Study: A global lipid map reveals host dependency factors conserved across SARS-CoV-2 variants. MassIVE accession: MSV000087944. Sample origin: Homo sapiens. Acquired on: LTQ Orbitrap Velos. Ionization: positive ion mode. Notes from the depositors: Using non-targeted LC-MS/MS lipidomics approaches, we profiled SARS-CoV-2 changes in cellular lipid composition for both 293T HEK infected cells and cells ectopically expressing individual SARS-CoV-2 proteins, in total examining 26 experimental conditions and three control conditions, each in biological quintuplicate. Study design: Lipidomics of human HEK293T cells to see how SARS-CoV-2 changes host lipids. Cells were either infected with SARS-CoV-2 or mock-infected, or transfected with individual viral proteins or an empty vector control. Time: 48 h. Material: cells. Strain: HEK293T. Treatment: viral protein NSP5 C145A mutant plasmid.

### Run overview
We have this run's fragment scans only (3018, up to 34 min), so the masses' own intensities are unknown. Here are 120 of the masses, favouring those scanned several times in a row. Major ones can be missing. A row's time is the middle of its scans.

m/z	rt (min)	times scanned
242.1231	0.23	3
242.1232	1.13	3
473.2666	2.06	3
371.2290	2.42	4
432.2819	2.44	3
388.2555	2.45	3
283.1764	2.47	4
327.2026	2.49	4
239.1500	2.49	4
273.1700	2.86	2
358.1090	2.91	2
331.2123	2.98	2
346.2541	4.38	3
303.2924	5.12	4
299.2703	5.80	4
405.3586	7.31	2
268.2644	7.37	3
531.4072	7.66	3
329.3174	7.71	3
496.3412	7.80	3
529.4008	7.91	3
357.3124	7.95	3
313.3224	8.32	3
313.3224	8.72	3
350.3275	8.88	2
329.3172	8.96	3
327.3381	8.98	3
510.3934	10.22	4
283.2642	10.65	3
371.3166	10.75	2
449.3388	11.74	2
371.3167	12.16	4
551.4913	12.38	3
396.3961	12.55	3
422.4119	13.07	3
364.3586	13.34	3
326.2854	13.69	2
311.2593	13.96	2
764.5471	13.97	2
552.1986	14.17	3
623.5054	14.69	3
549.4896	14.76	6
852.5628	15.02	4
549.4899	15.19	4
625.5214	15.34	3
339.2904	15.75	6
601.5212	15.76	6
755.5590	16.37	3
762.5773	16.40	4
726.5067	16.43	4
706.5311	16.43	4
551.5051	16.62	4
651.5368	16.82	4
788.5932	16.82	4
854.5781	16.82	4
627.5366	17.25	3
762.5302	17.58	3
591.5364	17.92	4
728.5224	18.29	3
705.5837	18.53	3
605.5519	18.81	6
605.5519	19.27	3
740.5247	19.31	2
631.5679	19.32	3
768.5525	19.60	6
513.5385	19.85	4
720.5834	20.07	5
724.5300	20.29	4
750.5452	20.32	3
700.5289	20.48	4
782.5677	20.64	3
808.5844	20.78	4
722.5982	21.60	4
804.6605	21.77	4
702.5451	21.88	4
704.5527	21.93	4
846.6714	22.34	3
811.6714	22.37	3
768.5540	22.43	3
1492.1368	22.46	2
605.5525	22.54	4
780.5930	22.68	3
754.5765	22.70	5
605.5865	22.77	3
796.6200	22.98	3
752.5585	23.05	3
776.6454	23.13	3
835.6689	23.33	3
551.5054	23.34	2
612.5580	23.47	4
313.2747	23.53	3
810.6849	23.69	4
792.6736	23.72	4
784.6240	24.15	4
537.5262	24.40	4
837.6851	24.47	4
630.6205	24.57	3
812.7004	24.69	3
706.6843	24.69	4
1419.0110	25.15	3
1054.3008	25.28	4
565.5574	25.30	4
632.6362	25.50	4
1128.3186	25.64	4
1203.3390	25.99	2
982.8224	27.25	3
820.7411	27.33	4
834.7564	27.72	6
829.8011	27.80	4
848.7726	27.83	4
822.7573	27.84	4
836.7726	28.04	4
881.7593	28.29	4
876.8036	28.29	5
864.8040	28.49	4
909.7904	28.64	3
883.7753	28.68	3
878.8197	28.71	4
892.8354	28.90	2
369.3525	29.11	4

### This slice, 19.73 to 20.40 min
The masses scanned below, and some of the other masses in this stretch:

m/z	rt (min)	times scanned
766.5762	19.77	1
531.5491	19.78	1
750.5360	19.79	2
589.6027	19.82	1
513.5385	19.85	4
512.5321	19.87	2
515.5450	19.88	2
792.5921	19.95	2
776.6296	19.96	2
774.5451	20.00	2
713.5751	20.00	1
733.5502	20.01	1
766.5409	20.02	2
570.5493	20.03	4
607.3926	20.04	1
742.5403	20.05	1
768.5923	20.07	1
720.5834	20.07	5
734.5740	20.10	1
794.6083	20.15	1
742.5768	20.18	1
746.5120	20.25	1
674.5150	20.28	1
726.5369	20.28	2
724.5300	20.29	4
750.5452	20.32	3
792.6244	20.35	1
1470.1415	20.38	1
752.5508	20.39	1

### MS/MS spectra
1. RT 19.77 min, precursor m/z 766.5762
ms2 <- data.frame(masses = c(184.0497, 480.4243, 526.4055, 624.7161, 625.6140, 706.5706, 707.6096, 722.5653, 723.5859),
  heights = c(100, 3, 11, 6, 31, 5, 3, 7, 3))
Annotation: Ion formula probably C44H81NO7P+. Confidence 0.74.

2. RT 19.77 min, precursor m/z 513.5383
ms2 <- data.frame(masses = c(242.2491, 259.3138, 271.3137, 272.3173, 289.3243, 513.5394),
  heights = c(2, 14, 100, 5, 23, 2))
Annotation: Likely inorganic or metal-containing ion. A better scan would help confirm this. Confidence 0.78.

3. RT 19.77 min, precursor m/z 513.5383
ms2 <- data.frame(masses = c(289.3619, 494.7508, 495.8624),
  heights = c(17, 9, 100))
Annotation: Likely inorganic or metal-containing ion. Confidence 0.65.

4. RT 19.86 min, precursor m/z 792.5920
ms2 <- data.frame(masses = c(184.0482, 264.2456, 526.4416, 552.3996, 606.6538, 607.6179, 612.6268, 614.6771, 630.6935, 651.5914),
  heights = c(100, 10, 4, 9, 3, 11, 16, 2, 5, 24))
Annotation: Ion formula probably C46H83NO7P+. A better scan would help confirm this.

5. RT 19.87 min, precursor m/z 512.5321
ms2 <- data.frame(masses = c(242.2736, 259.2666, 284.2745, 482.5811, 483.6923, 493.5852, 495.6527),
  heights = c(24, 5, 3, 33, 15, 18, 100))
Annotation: Likely inorganic or metal-containing ion. Confidence 0.65.

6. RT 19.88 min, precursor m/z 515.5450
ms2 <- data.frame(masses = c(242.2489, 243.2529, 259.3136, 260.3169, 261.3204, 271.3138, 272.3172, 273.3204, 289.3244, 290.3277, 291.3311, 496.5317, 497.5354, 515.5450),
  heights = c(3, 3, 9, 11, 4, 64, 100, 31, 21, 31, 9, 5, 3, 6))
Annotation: Likely inorganic or metal-containing ion. A better scan would help confirm this. Confidence 0.78.

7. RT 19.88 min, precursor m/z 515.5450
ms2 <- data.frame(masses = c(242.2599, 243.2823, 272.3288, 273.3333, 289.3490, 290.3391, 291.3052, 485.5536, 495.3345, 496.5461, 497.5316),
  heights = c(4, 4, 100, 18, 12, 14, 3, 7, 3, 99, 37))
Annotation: Likely inorganic or metal-containing ion. A better scan would help confirm this. Confidence 0.78.

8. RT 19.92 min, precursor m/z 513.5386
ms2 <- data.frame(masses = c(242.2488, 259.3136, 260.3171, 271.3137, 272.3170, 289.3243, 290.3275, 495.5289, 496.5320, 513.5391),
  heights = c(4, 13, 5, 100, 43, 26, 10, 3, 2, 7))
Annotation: Likely inorganic or metal-containing ion. A better scan would help confirm this. Confidence 0.78.

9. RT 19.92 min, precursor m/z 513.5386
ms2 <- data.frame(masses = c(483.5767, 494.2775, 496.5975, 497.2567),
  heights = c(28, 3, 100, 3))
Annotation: Likely inorganic or metal-containing ion. Confidence 0.65.

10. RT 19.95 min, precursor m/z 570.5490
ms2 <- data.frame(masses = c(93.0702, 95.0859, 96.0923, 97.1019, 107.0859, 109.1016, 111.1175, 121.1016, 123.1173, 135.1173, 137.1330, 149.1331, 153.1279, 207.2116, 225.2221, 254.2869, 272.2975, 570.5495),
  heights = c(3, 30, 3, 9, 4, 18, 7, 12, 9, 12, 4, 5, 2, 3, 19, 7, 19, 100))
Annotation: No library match. Formula: undetermined. Small ions: 153.1279 C10H17O+, 149.1331 C11H17+, 137.1330 C10H17+, 135.1173 C10H15+, 123.1173 C9H15+, 121.1016 C9H13+, 111.1175 C8H15+, 109.1016 C8H13+, 107.0859 C8H11+, 97.1019 C7H13+, 95.0859 C7H11+, 93.0702 C7H9+.

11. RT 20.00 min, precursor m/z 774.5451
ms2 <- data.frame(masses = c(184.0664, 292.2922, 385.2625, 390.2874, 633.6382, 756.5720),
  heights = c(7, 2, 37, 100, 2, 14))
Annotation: Ion formula probably C45H77NO7P+.

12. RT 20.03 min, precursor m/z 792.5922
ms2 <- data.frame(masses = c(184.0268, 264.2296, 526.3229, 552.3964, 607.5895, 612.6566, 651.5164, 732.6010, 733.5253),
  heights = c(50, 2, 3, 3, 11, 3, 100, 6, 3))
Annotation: Ion formula probably C46H83NO7P+. A better scan would help confirm this.

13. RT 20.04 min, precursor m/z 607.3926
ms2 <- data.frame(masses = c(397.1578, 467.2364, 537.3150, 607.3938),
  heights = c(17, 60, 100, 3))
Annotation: Ion C38H56O4P+, likely [M+H]+ of C38H55O4P; structure open. Confidence 0.88.
Assigned peaks: 607.3938: C38H56O4P+ (precursor); 537.3150: C33H46O4P+ loss of C5H10; 467.2364: C28H36O4P+ loss of C10H20; 397.1578: C23H26O4P+
Structure candidates for C38H55O4P [M+H]+, most likely first: CCC(C)(C)c1ccc(OP(=O)(Oc2ccccc2)Oc2ccc(C(C)(C)CC)cc2C(C)(C)CC)c(C(C)(C)CC)c1 (in silico) (0.10); CCC(C)(C)c1ccc(OP(=O)(Oc2ccc(C(C)(C)CC)cc2)Oc2ccc(C(C)(C)CC)cc2C(C)(C)CC)cc1 (in silico) (0.06); something else (0.84)

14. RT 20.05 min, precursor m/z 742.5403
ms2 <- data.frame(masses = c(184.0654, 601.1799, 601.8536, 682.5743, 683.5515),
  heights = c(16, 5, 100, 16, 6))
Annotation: Ion formula probably C41H77NO8P+. A better scan would help confirm this. Much of the strong signal is not assigned to this ion.

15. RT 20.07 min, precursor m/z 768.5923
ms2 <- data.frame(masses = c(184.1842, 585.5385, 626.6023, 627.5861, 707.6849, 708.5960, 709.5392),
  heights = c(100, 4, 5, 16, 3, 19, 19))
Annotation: Ion formula probably C44H83NO7P+. A better scan would help confirm this. Much of the strong signal is not assigned to this ion.

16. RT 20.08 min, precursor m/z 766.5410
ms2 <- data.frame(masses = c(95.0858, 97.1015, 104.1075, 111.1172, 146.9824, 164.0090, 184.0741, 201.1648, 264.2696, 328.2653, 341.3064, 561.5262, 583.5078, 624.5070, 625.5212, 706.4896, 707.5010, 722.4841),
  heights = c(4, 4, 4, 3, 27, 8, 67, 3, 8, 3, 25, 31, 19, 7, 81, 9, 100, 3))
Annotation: Composition C43H77NO8P+; not identified further. Confidence 0.98.
Assigned peaks: 625.5212: C41H69O4+ loss of C2H8NO4P; 561.5262: C37H69O3+; 341.3064: C21H41O3+; 264.2696: C18H34N+; 184.0741: C5H15NO4P+; 104.1075: C5H14NO+

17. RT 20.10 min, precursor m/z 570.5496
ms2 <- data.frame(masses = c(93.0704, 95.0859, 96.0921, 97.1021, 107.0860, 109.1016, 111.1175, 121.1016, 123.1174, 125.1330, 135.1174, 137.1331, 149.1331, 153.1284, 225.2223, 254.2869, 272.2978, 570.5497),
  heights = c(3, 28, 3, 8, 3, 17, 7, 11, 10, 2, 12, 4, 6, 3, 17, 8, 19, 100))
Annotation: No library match. Formula: undetermined. Small ions: 153.1284 C10H17O+, 149.1331 C11H17+, 137.1331 C10H17+, 135.1174 C10H15+, 125.1330 C9H17+, 123.1174 C9H15+, 121.1016 C9H13+, 111.1175 C8H15+, 109.1016 C8H13+, 107.0860 C8H11+, 95.0859 C7H11+, 93.0704 C7H9+.

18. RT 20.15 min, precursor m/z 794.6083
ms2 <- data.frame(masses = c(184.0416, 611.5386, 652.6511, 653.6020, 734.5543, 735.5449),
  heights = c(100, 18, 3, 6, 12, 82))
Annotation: Ion formula probably C46H85NO7P+. A better scan would help confirm this. Much of the strong signal is not assigned to this ion.

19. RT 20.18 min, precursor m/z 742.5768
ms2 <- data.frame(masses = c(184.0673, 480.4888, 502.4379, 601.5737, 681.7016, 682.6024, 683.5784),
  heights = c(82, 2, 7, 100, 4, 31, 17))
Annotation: Ion formula probably C42H81NO7P+. A better scan would help confirm this.

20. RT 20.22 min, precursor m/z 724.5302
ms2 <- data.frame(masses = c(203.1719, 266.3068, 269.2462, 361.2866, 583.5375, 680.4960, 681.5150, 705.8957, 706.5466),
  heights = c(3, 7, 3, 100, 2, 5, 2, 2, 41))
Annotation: Ion formula probably C41H75NO7P+.

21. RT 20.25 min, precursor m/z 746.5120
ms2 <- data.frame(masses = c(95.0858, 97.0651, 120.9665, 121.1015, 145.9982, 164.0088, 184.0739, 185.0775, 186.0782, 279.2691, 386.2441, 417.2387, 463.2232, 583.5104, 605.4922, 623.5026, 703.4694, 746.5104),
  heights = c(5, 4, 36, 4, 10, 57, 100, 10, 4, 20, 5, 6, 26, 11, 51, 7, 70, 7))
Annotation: Ion formula probably C41H74NNaO7P+. Confidence 0.72.
Assigned peaks: 746.5104: C41H74NNaO7P+ (precursor); 703.4694: C39H69NaO7P+ loss of C2H5N; 605.4922: C39H66NaO3+ loss of C2H8NO4P; 583.5104: C39H67O3+ loss of C2H7NNaO4P; 463.2232: C23H37NaO6P+; 417.2387: C19H39NaO6P+; 386.2441: C18H38NNaO4P+; 279.2691: C19H35O+; 164.0088: C2H8NNaO4P+; 145.9982: C2H6NNaO3P+; 121.1015: C9H13+; 97.0651: C6H9O+; 95.0858: C7H11+

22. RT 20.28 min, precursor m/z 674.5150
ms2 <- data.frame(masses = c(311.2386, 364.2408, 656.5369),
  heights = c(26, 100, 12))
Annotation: Ion formula probably C37H73NO7P+. A better scan would help confirm this. Confidence 0.76.
Assigned peaks: 311.2386: C22H31O+

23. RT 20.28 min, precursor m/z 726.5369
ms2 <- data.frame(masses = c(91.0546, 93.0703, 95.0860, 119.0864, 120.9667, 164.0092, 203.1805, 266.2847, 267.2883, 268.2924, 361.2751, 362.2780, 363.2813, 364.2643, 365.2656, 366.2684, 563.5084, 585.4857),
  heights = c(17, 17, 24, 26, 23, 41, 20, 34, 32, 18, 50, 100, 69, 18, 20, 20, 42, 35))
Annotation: Ion formula probably C41H75NO7P+. What was isolated is the M+2 isotope of that ion.

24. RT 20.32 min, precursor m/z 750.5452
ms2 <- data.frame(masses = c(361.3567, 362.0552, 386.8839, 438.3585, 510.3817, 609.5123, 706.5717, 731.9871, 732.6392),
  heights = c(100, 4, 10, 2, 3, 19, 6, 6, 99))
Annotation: Ion formula probably C43H77NO7P+. A better scan would help confirm this.

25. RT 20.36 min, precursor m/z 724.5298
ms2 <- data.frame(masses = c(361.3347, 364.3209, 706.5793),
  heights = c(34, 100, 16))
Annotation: Ion formula probably C41H75NO7P+.

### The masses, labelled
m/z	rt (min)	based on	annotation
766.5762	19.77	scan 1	tentatively C44H81NO7P+
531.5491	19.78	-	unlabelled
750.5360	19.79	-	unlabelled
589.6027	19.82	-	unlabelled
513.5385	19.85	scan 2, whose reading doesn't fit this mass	unlabelled
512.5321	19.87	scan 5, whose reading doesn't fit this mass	unlabelled
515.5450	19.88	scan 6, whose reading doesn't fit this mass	unlabelled
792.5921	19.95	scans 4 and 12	tentatively C46H83NO7P+
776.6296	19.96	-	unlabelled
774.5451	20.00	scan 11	tentatively C45H77NO7P+
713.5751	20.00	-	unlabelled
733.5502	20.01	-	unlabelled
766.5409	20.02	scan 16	C43H77NO8P+
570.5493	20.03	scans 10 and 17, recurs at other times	unlabelled (perhaps background, or a peak's tail)
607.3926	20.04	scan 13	probably C38H55O4P [M+H]+
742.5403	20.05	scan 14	tentatively C41H77NO8P+ (the spectrum may be mixed)
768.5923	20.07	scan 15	tentatively C44H83NO7P+ (the spectrum may be mixed)
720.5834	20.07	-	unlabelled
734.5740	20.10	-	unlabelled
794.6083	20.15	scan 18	tentatively C46H85NO7P+ (the spectrum may be mixed)
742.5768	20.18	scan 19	tentatively C42H81NO7P+
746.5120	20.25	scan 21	tentatively C41H74NNaO7P+
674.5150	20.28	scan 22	tentatively C37H73NO7P+
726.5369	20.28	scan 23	perhaps an isotope peak of C41H75NO7P+
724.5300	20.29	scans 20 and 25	tentatively C41H75NO7P+
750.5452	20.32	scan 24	tentatively C43H77NO7P+
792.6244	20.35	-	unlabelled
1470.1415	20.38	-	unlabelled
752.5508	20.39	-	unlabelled